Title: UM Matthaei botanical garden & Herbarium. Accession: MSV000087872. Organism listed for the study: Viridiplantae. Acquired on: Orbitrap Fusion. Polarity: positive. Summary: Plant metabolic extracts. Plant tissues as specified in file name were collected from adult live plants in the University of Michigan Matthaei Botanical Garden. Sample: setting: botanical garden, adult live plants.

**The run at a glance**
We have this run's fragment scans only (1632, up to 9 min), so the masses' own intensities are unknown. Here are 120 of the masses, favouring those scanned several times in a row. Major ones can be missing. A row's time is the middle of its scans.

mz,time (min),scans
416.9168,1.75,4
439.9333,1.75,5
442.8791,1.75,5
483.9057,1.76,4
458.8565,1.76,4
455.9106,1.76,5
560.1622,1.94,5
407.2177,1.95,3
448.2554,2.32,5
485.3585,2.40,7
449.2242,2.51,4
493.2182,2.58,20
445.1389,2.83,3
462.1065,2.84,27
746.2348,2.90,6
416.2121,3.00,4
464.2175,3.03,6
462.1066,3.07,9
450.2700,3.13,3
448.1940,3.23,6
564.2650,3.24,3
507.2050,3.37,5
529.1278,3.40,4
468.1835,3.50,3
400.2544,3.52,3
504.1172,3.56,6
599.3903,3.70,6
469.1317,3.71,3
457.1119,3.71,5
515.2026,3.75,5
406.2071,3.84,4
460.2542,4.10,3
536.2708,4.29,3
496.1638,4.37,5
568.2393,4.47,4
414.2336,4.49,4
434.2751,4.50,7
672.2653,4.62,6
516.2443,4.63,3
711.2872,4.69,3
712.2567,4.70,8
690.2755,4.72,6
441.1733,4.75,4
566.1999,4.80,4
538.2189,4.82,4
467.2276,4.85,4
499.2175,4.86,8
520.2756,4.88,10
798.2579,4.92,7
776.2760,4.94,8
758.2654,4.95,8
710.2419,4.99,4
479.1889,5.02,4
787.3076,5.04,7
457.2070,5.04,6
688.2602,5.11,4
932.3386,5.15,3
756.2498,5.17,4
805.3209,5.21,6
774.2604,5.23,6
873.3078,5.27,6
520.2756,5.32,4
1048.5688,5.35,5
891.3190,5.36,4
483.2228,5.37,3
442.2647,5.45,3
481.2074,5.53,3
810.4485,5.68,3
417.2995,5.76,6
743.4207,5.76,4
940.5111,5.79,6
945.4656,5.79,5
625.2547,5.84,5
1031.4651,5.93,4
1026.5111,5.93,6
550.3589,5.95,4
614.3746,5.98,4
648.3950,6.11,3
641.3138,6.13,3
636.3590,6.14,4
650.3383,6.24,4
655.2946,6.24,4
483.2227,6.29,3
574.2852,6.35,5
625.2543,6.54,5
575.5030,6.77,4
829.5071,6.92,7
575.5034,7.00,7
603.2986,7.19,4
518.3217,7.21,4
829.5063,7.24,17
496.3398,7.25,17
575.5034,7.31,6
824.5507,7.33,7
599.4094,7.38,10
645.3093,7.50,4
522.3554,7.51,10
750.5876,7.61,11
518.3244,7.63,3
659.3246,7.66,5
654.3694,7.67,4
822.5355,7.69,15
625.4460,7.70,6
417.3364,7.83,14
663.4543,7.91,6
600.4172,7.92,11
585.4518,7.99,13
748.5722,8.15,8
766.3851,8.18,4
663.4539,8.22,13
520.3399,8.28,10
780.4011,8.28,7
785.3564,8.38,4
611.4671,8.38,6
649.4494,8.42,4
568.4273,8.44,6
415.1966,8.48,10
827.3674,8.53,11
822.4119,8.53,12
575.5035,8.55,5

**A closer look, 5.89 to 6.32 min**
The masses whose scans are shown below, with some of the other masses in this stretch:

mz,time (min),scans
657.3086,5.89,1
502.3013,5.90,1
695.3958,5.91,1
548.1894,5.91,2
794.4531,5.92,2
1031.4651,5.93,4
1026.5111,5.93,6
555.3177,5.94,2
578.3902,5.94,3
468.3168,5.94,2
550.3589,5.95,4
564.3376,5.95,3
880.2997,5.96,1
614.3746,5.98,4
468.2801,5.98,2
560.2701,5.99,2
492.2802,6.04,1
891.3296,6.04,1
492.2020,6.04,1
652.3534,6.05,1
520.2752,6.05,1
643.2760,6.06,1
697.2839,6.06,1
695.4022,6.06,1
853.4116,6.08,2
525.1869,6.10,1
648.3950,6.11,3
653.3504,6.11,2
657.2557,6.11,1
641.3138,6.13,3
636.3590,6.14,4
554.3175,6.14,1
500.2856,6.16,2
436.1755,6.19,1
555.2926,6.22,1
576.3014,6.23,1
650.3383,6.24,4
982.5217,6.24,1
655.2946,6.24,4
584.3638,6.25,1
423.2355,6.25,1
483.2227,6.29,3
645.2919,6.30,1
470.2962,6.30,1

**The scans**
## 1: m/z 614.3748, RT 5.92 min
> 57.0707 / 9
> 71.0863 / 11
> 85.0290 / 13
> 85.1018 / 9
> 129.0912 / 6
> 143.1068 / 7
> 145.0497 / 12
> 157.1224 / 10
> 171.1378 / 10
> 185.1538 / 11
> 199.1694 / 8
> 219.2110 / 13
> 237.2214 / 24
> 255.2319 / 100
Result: Ion C28H56NO13+, likely [M+NH4]+ of C28H52O13; structure open.
Annotated peaks:
- 255.2319 = C16H31O2+
- 237.2214 = C16H29O+
- 219.2110 = C16H27+
- 199.1694 = C12H23O2+
- 185.1538 = C11H21O2+
- 171.1378 = C10H19O2+
- 157.1224 = C9H17O2+
- 145.0497 = C6H9O4+
- 143.1068 = C8H15O2+
- 129.0912 = C7H13O2+
- 85.1018 = C6H13+
- 85.0290 = C4H5O2+
- 71.0863 = C5H11+
- 57.0707 = C4H9+

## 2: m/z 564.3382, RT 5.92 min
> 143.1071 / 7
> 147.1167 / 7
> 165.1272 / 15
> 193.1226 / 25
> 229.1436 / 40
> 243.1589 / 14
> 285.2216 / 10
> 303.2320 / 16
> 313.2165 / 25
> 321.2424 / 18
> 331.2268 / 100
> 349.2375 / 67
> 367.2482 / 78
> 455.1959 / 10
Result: Ion C27H50NO11+, likely [M+NH4]+ of C27H46O11; structure open.
Annotated peaks:
- 367.2482 = C21H35O5+
- 321.2424 = C20H33O3+
- 303.2320 = C20H31O2+
- 285.2216 = C20H29O+
- 243.1589 = C13H23O4+
- 229.1436 = C12H21O4+
- 193.1226 = C12H17O2+
- 165.1272 = C11H17O+
- 147.1167 = C11H15+
- 143.1071 = C8H15O2+

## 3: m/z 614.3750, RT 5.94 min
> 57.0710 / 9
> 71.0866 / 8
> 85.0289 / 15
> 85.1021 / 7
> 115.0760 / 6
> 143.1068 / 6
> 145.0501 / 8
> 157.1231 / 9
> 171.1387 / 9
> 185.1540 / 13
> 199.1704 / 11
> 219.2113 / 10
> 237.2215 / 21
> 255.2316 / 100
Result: Ion C28H56NO13+, likely [M+NH4]+ of C28H52O13; structure open.
Annotated peaks:
- 255.2316 = C16H31O2+
- 237.2215 = C16H29O+
- 219.2113 = C16H27+
- 199.1704 = C12H23O2+
- 185.1540 = C11H21O2+
- 171.1387 = C10H19O2+
- 157.1231 = C9H17O2+
- 145.0501 = C6H9O4+
- 143.1068 = C8H15O2+
- 115.0760 = C6H11O2+
- 85.1021 = C6H13+
- 85.0289 = C4H5O2+
- 71.0866 = C5H11+
- 57.0710 = C4H9+

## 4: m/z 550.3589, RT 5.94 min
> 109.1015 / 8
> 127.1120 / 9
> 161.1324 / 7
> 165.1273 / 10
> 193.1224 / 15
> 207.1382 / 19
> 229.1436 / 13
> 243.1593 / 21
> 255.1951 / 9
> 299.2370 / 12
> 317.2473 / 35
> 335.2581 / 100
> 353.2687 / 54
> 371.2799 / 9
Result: Ion C27H52NO10+, likely [M+NH4]+ of C27H48O10; structure open.
Annotated peaks:
- 371.2799 = C21H39O5+
- 353.2687 = C21H37O4+
- 299.2370 = C21H31O+
- 255.1951 = C15H27O3+
- 243.1593 = C13H23O4+
- 229.1436 = C12H21O4+
- 207.1382 = C13H19O2+
- 193.1224 = C12H17O2+
- 165.1273 = C11H17O+
- 161.1324 = C12H17+
- 127.1120 = C8H15O+
- 109.1015 = C8H13+

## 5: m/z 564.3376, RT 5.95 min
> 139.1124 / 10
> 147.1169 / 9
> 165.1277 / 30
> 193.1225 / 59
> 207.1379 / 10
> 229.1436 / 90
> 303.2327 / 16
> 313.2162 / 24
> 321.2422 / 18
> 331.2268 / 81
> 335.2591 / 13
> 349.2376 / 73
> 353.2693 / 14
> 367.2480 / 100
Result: Ion C27H50NO11+, likely [M+NH4]+ of C27H46O11; structure open.
Annotated peaks:
- 367.2480 = C21H35O5+
- 353.2693 = C21H37O4+
- 335.2591 = C21H35O3+
- 321.2422 = C20H33O3+
- 303.2327 = C20H31O2+
- 229.1436 = C12H21O4+
- 207.1379 = C13H19O2+
- 193.1225 = C12H17O2+
- 165.1277 = C11H17O+
- 147.1169 = C11H15+
- 139.1124 = C9H15O+

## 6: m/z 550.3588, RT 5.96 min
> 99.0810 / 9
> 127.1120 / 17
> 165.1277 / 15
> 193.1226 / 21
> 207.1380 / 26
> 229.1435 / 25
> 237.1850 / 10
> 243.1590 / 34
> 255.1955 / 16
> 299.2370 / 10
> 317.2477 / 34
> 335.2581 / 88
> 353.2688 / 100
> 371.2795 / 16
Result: Ion C27H52NO10+, likely [M+NH4]+ of C27H48O10; structure open.
Annotated peaks:
- 371.2795 = C21H39O5+
- 353.2688 = C21H37O4+
- 299.2370 = C21H31O+
- 255.1955 = C15H27O3+
- 243.1590 = C13H23O4+
- 237.1850 = C15H25O2+
- 229.1435 = C12H21O4+
- 207.1380 = C13H19O2+
- 193.1226 = C12H17O2+
- 165.1277 = C11H17O+
- 127.1120 = C8H15O+
- 99.0810 = C6H11O+

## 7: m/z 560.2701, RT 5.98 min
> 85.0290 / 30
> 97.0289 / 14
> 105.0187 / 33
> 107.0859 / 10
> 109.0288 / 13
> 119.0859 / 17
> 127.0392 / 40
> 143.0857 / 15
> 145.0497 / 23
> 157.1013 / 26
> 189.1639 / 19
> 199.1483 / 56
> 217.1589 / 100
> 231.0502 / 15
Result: Ion C26H42NO12+, likely [M+NH4]+ of C26H38O12; structure open.
Annotated peaks:
- 231.0502 = C9H11O7+
- 217.1589 = C15H21O+
- 199.1483 = C15H19+
- 189.1639 = C14H21+
- 157.1013 = C12H13+
- 145.0497 = C6H9O4+
- 143.0857 = C11H11+
- 127.0392 = C6H7O3+
- 119.0859 = C9H11+
- 109.0288 = C6H5O2+
- 107.0859 = C8H11+
- 105.0187 = C3H5O4+
- 97.0289 = C5H5O2+
- 85.0290 = C4H5O2+

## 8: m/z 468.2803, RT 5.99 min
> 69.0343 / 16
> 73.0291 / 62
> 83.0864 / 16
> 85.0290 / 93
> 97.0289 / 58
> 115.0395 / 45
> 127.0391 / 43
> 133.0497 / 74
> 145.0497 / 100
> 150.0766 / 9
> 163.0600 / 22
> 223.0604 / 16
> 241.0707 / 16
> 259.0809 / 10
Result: Ion C21H42NO10+, likely [M+NH4]+ of C21H38O10; structure open.
Annotated peaks:
- 241.0707 = C11H13O6+
- 223.0604 = C11H11O5+
- 163.0600 = C6H11O5+
- 150.0766 = C5H12NO4+
- 145.0497 = C6H9O4+
- 133.0497 = C5H9O4+
- 127.0391 = C6H7O3+
- 115.0395 = C5H7O3+
- 97.0289 = C5H5O2+
- 85.0290 = C4H5O2+
- 83.0864 = C6H11+
- 73.0291 = C3H5O2+
- 69.0343 = C4H5O+

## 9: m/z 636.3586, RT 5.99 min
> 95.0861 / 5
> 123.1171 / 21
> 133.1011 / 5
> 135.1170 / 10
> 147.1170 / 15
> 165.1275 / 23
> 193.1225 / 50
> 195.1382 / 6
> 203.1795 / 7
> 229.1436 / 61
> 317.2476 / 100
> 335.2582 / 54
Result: Ion C30H54NO13+, likely [M+NH4]+ of C30H50O13; structure open. A better scan would help confirm this.
Annotated peaks:
- 335.2582 = C21H35O3+
- 317.2476 = C21H33O2+
- 229.1436 = C12H21O4+
- 203.1795 = C15H23+
- 195.1382 = C12H19O2+
- 193.1225 = C12H17O2+
- 165.1275 = C11H17O+
- 147.1170 = C11H15+
- 135.1170 = C10H15+
- 133.1011 = C10H13+
- 123.1171 = C9H15+
- 95.0861 = C7H11+

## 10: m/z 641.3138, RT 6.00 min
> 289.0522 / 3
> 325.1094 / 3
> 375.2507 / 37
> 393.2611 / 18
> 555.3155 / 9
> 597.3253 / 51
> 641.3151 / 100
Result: Elutes with scan 9, and the two masses fit one molecule, C30H50O13, as [M+NH4]+ there and [M+Na]+ here. The ion is then C30H50NaO13+.
Annotated peaks:
- 641.3151 = C30H50NaO13+ precursor
- 597.3253 = C29H50NaO11+ loss of CO2
- 555.3155 = C27H48NaO10+ loss of C3H2O3
- 393.2611 = C21H38NaO5+
- 375.2507 = C21H36NaO4+

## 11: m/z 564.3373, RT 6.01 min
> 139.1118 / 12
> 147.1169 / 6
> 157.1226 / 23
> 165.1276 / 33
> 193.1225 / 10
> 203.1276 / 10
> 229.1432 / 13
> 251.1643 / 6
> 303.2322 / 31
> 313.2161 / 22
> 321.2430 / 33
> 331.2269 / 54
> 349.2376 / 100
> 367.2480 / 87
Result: Ion C27H50NO11+, likely [M+NH4]+ of C27H46O11; structure open.
Annotated peaks:
- 367.2480 = C21H35O5+
- 321.2430 = C20H33O3+
- 303.2322 = C20H31O2+
- 251.1643 = C15H23O3+
- 229.1432 = C12H21O4+
- 203.1276 = C10H19O4+
- 193.1225 = C12H17O2+
- 165.1276 = C11H17O+
- 157.1226 = C9H17O2+
- 147.1169 = C11H15+
- 139.1118 = C9H15O+

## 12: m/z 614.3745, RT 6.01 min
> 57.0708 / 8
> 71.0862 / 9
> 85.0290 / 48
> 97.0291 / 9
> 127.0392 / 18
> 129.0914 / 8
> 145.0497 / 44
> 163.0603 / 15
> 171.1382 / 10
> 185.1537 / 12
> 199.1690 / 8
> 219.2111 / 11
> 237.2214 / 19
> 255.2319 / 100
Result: Ion C28H56NO13+, likely [M+NH4]+ of C28H52O13; structure open.
Annotated peaks:
- 255.2319 = C16H31O2+
- 237.2214 = C16H29O+
- 219.2111 = C16H27+
- 199.1690 = C12H23O2+
- 185.1537 = C11H21O2+
- 171.1382 = C10H19O2+
- 163.0603 = C6H11O5+
- 145.0497 = C6H9O4+
- 129.0914 = C7H13O2+
- 127.0392 = C6H7O3+
- 97.0291 = C5H5O2+
- 85.0290 = C4H5O2+
- 71.0862 = C5H11+
- 57.0708 = C4H9+

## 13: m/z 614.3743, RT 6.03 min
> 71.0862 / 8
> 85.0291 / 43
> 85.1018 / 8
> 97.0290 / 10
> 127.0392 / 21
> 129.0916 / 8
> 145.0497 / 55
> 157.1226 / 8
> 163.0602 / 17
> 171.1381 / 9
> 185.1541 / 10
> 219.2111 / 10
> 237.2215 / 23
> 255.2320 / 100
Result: Ion C28H56NO13+, likely [M+NH4]+ of C28H52O13; structure open.
Annotated peaks:
- 255.2320 = C16H31O2+
- 237.2215 = C16H29O+
- 219.2111 = C16H27+
- 185.1541 = C11H21O2+
- 171.1381 = C10H19O2+
- 163.0602 = C6H11O5+
- 157.1226 = C9H17O2+
- 145.0497 = C6H9O4+
- 129.0916 = C7H13O2+
- 127.0392 = C6H7O3+
- 97.0290 = C5H5O2+
- 85.1018 = C6H13+
- 85.0291 = C4H5O2+
- 71.0862 = C5H11+

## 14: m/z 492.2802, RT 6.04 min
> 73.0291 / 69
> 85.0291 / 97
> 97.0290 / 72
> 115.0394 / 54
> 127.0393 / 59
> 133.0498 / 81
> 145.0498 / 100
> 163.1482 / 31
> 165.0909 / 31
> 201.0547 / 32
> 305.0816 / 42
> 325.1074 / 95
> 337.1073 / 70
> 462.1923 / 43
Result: Ion C23H42NO10+, likely [M+NH4]+ of C23H38O10; structure open.
Annotated peaks:
- 201.0547 = C12H9O3+
- 165.0909 = C10H13O2+
- 163.1482 = C12H19+
- 145.0498 = C6H9O4+
- 133.0498 = C5H9O4+
- 127.0393 = C6H7O3+
- 115.0394 = C5H7O3+
- 97.0290 = C5H5O2+
- 85.0291 = C4H5O2+
- 73.0291 = C3H5O2+

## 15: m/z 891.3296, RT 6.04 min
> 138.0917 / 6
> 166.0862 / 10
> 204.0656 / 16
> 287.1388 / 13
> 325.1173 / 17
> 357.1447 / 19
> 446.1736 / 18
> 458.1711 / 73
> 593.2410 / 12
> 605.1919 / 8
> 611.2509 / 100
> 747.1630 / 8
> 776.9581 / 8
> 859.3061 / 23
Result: Likely Ep-PxB-4, C=CC1=C(C)C(=Cc2[nH]c(C3c4[nH]c(Cc5[nH]c(C=O)c(C)c5CCOC5OC(COC(=O)CC(=O)O)C(O)C(O)C5O)c(C)c4C(=O)C3C(=O)OC)c(CCC(=O)O)c2C)NC1=O or a close isomer (C44H50N4O16, [M+H]+). Likely class: Tetrapyrroles and derivatives.
Annotated peaks:
- 859.3061 = C43H47N4O15+ loss of CH4O
- 605.1919 = C35H29N2O8+
- 458.1711 = C26H24N3O5+
- 357.1447 = C19H21N2O5+
- 287.1388 = C16H19N2O3+
- 204.0656 = C11H10NO3+
- 166.0862 = C9H12NO2+
- 138.0917 = C8H12NO+
Ranked candidates for C44H50N4O16 [M+H]+:
- Ep-PxB-4, C=CC1=C(C)C(=Cc2[nH]c(C3c4[nH]c(Cc5[nH]c(C=O)c(C)c5CCOC5OC(COC(=O)CC(=O)O)C(O)C(O)C5O)c(C)c4C(=O)C3C(=O)OC)c(CCC(=O)O)c2C)NC1=O, p=39%
- other, p=61%

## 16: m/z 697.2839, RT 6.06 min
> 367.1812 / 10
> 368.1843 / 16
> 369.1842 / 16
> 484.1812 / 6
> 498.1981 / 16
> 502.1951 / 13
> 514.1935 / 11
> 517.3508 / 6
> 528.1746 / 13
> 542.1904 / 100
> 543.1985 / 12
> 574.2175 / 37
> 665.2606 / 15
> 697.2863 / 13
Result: Ion C36H42N4NaO9+, likely [M+Na]+ of C36H42N4O9; structure open. Likely class: Tetrapyrroles and derivatives.
Annotated peaks:
- 697.2863 = C36H42N4NaO9+ precursor
- 665.2606 = C35H38N4NaO8+ loss of CH4O
- 542.1904 = C28H29N3NaO7+
- 528.1746 = C27H27N3NaO7+
- 514.1935 = C24H31N2NaO9+•
- 502.1951 = C26H29N3NaO6+
- 498.1981 = C24H31N2NaO8+•
- 368.1843 = C20H27NNaO4+

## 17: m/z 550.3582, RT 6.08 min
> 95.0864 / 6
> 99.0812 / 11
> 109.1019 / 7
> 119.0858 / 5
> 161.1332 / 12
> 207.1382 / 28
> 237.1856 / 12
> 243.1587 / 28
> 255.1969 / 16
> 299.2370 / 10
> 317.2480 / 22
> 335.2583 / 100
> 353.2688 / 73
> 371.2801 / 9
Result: Ion C27H52NO10+, likely [M+NH4]+ of C27H48O10; structure open.
Annotated peaks:
- 371.2801 = C21H39O5+
- 353.2688 = C21H37O4+
- 299.2370 = C21H31O+
- 243.1587 = C13H23O4+
- 237.1856 = C15H25O2+
- 207.1382 = C13H19O2+
- 161.1332 = C12H17+
- 119.0858 = C9H11+
- 109.1019 = C8H13+
- 99.0812 = C6H11O+
- 95.0864 = C7H11+

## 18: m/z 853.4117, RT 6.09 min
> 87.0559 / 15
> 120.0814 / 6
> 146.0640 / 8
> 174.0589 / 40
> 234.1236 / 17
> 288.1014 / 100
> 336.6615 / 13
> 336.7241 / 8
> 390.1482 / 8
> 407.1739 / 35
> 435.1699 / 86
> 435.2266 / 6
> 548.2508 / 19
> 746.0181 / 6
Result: Low-mass fragments fit 120.0814 C8H10N+, 87.0559 C3H7N2O+. No formula scored well. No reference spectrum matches.

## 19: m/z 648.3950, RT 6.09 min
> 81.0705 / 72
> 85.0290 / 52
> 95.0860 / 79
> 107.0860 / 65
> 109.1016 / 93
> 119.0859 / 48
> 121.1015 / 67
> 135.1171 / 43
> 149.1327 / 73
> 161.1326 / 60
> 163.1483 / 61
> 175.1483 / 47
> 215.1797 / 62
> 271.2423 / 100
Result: [M+NH4]+ of C32H54O12; a weak lead is Lyciumoside I, C=CC(C)(CCC=C(C)CCC=C(C)CCC=C(C)COC1OC(CO)C(O)C(O)C1O)OC1OC(CO)C(O)C(O)C1O or something close to it. Likely class: Prenol lipids.
Annotated peaks:
- 271.2423 = C20H31+
- 215.1797 = C16H23+
- 175.1483 = C13H19+
- 163.1483 = C12H19+
- 161.1326 = C12H17+
- 149.1327 = C11H17+
- 135.1171 = C10H15+
- 121.1015 = C9H13+
- 119.0859 = C9H11+
- 109.1016 = C8H13+
- 107.0860 = C8H11+
- 95.0860 = C7H11+
- 85.0290 = C4H5O2+
- 81.0705 = C6H9+

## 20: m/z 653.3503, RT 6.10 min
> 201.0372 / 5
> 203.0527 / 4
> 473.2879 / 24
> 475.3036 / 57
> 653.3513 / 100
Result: Appears at about the same time as scan 19, and together they fit one molecule, C32H54O12, as [M+NH4]+ there and [M+Na]+ here. [M+Na]+ of C32H54O12; a weak lead is Lyciumoside I, C=CC(C)(CCC=C(C)CCC=C(C)CCC=C(C)COC1OC(CO)C(O)C(O)C1O)OC1OC(CO)C(O)C(O)C1O or something close to it.
Annotated peaks:
- 653.3513 = C32H54NaO12+ precursor
- 475.3036 = C26H44NaO6+
- 473.2879 = C26H42NaO6+
- 203.0527 = C6H12NaO6+
- 201.0372 = C6H10NaO6+
Ranked candidates for C32H54O12 [M+Na]+:
- Lyciumoside I, C=CC(C)(CCC=C(C)CCC=C(C)CCC=C(C)COC1OC(CO)C(O)C(O)C1O)OC1OC(CO)C(O)C(O)C1O, p=6%
- CC(=CCCC(C)=CCOC1OC(CO)C(O)C(O)C1O)CCC=C(C)CCC=C(C)COC1OC(CO)C(O)C(O)C1O, p=4%
- other, p=90%

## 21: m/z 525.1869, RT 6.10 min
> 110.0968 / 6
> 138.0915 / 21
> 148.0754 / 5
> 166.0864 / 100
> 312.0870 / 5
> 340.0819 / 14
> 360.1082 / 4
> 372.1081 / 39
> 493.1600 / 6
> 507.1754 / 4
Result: Ion formula probably C27H29N2O9+.
Annotated peaks:
- 507.1754 = C27H27N2O8+ loss of H2O
- 493.1600 = C26H25N2O8+ loss of CH4O
- 372.1081 = C19H18NO7+
- 360.1082 = C18H18NO7+
- 340.0819 = C18H14NO6+
- 312.0870 = C17H14NO5+
- 166.0864 = C9H12NO2+
- 148.0754 = C9H10NO+
- 138.0915 = C8H12NO+
- 110.0968 = C7H12N+

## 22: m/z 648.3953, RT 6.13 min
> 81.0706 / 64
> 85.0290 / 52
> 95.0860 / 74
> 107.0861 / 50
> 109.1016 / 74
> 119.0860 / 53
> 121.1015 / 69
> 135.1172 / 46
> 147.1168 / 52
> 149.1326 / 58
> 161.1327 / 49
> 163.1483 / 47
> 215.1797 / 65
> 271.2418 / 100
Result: [M+NH4]+ of C32H54O12; a weak lead is Lyciumoside I, C=CC(C)(CCC=C(C)CCC=C(C)CCC=C(C)COC1OC(CO)C(O)C(O)C1O)OC1OC(CO)C(O)C(O)C1O or something close to it. Likely class: Prenol lipids.
Annotated peaks:
- 271.2418 = C20H31+
- 215.1797 = C16H23+
- 163.1483 = C12H19+
- 161.1327 = C12H17+
- 149.1326 = C11H17+
- 147.1168 = C11H15+
- 135.1172 = C10H15+
- 121.1015 = C9H13+
- 119.0860 = C9H11+
- 109.1016 = C8H13+
- 107.0861 = C8H11+
- 95.0860 = C7H11+
- 85.0290 = C4H5O2+
- 81.0706 = C6H9+

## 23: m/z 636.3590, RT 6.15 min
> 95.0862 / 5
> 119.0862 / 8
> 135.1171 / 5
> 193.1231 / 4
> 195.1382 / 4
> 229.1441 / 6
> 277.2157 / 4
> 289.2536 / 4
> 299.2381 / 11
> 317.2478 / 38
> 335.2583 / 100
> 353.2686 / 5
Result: Ion C30H54NO13+, likely [M+NH4]+ of C30H50O13; structure open.
Annotated peaks:
- 353.2686 = C21H37O4+
- 335.2583 = C21H35O3+
- 317.2478 = C21H33O2+
- 299.2381 = C21H31O+
- 289.2536 = C20H33O+
- 277.2157 = C18H29O2+
- 229.1441 = C12H21O4+
- 195.1382 = C12H19O2+
- 193.1231 = C12H17O2+
- 135.1171 = C10H15+
- 119.0862 = C9H11+
- 95.0862 = C7H11+

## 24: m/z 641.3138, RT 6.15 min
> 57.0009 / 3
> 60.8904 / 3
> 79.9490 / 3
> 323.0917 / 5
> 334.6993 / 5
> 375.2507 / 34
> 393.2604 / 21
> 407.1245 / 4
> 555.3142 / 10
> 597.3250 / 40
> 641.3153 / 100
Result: Elutes with scan 9, and together they fit one molecule, C30H50O13, as [M+NH4]+ there and [M+Na]+ here. So this ion is probably C30H50NaO13+.
Annotated peaks:
- 641.3153 = C30H50NaO13+ precursor
- 597.3250 = C29H50NaO11+ loss of CO2
- 555.3142 = C27H48NaO10+ loss of C3H2O3
- 375.2507 = C21H36NaO4+
- 323.0917 = C19H15O5+

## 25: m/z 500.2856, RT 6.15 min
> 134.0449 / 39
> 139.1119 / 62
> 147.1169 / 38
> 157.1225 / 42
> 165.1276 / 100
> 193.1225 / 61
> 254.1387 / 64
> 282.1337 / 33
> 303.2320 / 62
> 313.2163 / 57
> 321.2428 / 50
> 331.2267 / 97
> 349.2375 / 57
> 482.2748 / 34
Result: The ion is C25H42NO9+.
Annotated peaks:
- 482.2748 = C25H40NO8+ loss of H2O
- 349.2375 = C21H33O4+
- 331.2267 = C21H31O3+
- 321.2428 = C20H33O3+
- 303.2320 = C20H31O2+
- 282.1337 = C14H20NO5+
- 254.1387 = C13H20NO4+
- 193.1225 = C12H17O2+
- 165.1276 = C11H17O+
- 157.1225 = C9H17O2+
- 147.1169 = C11H15+
- 139.1119 = C9H15O+
- 134.0449 = C4H8NO4+

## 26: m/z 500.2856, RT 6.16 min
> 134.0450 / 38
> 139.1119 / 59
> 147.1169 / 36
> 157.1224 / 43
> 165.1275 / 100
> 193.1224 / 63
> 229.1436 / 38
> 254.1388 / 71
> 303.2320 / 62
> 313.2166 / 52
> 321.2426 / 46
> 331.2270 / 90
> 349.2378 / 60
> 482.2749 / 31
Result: The ion is C25H42NO9+.
Annotated peaks:
- 482.2749 = C25H40NO8+ loss of H2O
- 349.2378 = C21H33O4+
- 331.2270 = C21H31O3+
- 321.2426 = C20H33O3+
- 303.2320 = C20H31O2+
- 254.1388 = C13H20NO4+
- 229.1436 = C12H21O4+
- 193.1224 = C12H17O2+
- 165.1275 = C11H17O+
- 157.1224 = C9H17O2+
- 147.1169 = C11H15+
- 139.1119 = C9H15O+
- 134.0450 = C4H8NO4+

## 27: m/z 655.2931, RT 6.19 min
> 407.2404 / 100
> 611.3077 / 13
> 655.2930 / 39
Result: The ion is C30H48NaO14+.
Annotated peaks:
- 655.2930 = C30H48NaO14+ precursor
- 407.2404 = C21H36NaO6+

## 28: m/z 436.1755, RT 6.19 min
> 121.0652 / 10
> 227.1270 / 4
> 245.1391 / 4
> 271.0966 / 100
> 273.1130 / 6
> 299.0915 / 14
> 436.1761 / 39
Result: Ion formula probably C25H26NO6+.
Annotated peaks:
- 436.1761 = C25H26NO6+ precursor
- 299.0915 = C17H15O5+
- 273.1130 = C16H17O4+
- 271.0966 = C16H15O4+
- 121.0652 = C8H9O+

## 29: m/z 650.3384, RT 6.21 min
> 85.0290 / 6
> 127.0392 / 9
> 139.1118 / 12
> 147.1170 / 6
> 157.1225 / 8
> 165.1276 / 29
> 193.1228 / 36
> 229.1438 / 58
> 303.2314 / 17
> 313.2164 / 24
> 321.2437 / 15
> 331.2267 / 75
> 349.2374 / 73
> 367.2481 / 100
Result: Ion C30H52NO14+, likely [M+NH4]+ of C30H48O14; structure open.
Annotated peaks:
- 367.2481 = C21H35O5+
- 349.2374 = C21H33O4+
- 331.2267 = C21H31O3+
- 321.2437 = C20H33O3+
- 313.2164 = C21H29O2+
- 303.2314 = C20H31O2+
- 229.1438 = C12H21O4+
- 193.1228 = C12H17O2+
- 165.1276 = C11H17O+
- 157.1225 = C9H17O2+
- 147.1170 = C11H15+
- 139.1118 = C9H15O+
- 127.0392 = C6H7O3+
- 85.0290 = C4H5O2+

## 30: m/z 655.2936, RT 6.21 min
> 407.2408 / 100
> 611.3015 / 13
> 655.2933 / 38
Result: Appears at about the same time as scan 29, and together they fit one molecule, C30H48O14, as [M+NH4]+ there and [M+Na]+ here. So this ion is probably C30H48NaO14+.
Annotated peaks:
- 655.2933 = C30H48NaO14+ precursor
- 407.2408 = C21H36NaO6+

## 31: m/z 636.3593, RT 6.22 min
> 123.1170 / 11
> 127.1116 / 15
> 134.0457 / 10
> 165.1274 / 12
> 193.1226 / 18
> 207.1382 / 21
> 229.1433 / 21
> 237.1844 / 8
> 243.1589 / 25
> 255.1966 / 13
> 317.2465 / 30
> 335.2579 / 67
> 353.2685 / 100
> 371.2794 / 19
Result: Ion C30H54NO13+, likely [M+NH4]+ of C30H50O13; structure open. A better scan would help confirm this.
Annotated peaks:
- 371.2794 = C21H39O5+
- 353.2685 = C21H37O4+
- 335.2579 = C21H35O3+
- 255.1966 = C15H27O3+
- 243.1589 = C13H23O4+
- 237.1844 = C15H25O2+
- 229.1433 = C12H21O4+
- 207.1382 = C13H19O2+
- 193.1226 = C12H17O2+
- 165.1274 = C11H17O+
- 127.1116 = C8H15O+
- 123.1170 = C9H15+

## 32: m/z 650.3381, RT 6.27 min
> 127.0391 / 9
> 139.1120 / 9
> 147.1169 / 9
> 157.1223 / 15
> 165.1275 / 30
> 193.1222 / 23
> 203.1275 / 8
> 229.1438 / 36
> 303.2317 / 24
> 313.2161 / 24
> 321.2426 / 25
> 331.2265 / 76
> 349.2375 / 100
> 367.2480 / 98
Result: Ion C30H52NO14+, likely [M+NH4]+ of C30H48O14; structure open.
Annotated peaks:
- 367.2480 = C21H35O5+
- 349.2375 = C21H33O4+
- 331.2265 = C21H31O3+
- 321.2426 = C20H33O3+
- 313.2161 = C21H29O2+
- 303.2317 = C20H31O2+
- 229.1438 = C12H21O4+
- 203.1275 = C10H19O4+
- 193.1222 = C12H17O2+
- 165.1275 = C11H17O+
- 157.1223 = C9H17O2+
- 147.1169 = C11H15+
- 139.1120 = C9H15O+
- 127.0391 = C6H7O3+

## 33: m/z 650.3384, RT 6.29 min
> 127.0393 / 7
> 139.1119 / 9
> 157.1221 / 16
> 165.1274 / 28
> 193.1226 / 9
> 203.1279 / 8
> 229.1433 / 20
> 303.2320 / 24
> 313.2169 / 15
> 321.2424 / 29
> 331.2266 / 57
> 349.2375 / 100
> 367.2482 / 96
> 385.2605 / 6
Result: Ion C30H52NO14+, likely [M+NH4]+ of C30H48O14; structure open.
Annotated peaks:
- 367.2482 = C21H35O5+
- 349.2375 = C21H33O4+
- 331.2266 = C21H31O3+
- 321.2424 = C20H33O3+
- 313.2169 = C21H29O2+
- 303.2320 = C20H31O2+
- 229.1433 = C12H21O4+
- 203.1279 = C10H19O4+
- 193.1226 = C12H17O2+
- 165.1274 = C11H17O+
- 157.1221 = C9H17O2+
- 139.1119 = C9H15O+
- 127.0393 = C6H7O3+

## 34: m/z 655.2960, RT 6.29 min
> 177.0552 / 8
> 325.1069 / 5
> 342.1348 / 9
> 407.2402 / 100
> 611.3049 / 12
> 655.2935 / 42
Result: Elutes with scan 29, and together they fit one molecule, C30H48O14, as [M+NH4]+ there and [M+Na]+ here. That would make the ion C30H48NaO14+.
Annotated peaks:
- 655.2935 = C30H48NaO14+ precursor
- 611.3049 = C29H48NaO12+ loss of CO2
- 407.2402 = C21H36NaO6+
- 325.1069 = C19H17O5+
- 177.0552 = C10H9O3+

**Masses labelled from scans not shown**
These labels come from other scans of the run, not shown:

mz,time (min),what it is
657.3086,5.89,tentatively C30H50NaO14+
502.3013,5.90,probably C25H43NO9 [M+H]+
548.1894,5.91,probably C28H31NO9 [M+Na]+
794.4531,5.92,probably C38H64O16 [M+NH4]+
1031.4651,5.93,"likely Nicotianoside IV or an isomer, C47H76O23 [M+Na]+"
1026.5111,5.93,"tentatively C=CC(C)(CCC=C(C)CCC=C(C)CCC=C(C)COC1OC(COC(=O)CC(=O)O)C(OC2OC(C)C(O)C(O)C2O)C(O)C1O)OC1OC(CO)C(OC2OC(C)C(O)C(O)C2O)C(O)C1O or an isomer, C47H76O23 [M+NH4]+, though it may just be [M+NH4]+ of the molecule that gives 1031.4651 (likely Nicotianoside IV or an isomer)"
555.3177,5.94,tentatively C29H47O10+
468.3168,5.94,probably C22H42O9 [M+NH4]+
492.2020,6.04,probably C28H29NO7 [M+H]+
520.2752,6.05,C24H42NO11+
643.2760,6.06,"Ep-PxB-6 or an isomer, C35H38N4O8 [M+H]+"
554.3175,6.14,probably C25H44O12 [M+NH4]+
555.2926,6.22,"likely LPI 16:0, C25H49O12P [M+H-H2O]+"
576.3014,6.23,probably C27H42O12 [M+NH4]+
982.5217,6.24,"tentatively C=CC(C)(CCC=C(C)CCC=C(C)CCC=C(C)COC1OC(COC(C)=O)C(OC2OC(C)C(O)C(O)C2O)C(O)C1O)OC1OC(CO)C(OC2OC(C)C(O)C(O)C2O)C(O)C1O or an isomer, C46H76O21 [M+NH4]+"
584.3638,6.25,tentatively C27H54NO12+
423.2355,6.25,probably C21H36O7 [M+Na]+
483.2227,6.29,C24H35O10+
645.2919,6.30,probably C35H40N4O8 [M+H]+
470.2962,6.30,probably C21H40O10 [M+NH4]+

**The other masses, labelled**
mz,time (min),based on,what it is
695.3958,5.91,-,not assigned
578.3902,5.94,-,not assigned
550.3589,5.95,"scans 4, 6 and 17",probably C27H48O10 [M+NH4]+
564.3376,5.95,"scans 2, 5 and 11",probably C27H46O11 [M+NH4]+
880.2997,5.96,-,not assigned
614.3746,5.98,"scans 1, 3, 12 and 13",probably C28H52O13 [M+NH4]+
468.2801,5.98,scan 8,probably C21H38O10 [M+NH4]+
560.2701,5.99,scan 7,probably C26H38O12 [M+NH4]+
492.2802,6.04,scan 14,probably C23H38O10 [M+NH4]+
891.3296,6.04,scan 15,"likely Ep-PxB-4 or an isomer, C44H50N4O16 [M+H]+"
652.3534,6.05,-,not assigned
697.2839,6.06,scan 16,probably C36H42N4O9 [M+Na]+
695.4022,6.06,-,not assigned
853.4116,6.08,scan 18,not assigned
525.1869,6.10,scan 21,tentatively C27H29N2O9+
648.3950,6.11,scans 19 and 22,"tentatively Lyciumoside I or an isomer, C32H54O12 [M+NH4]+"
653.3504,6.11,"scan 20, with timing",probably [M+Na]+ of the molecule that gives 648.3950 (tentatively Lyciumoside I or an isomer)
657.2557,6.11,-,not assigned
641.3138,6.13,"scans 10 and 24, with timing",probably [M+Na]+ of the molecule that gives 636.3590 (C30H50O13)
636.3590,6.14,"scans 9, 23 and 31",probably C30H50O13 [M+NH4]+
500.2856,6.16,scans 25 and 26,C25H42NO9+
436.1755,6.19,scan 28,tentatively C25H26NO6+
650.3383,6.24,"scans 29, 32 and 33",probably C30H48O14 [M+NH4]+
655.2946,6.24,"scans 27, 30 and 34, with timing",probably [M+Na]+ of the molecule that gives 650.3383 (C30H48O14)

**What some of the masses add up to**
- At 6.11 min, 2 masses probably come from one molecule, tentatively Lyciumoside I or an isomer (C32H54O12): 648.3950 [M+NH4]+ and 653.3504 [M+Na]+.
- At 6.14 min, 2 masses probably come from one molecule, C30H50O13: 636.3590 [M+NH4]+ and 641.3138 [M+Na]+.
- At 6.24 min, 2 masses probably come from one molecule, C30H48O14: 650.3383 [M+NH4]+ and 655.2946 [M+Na]+.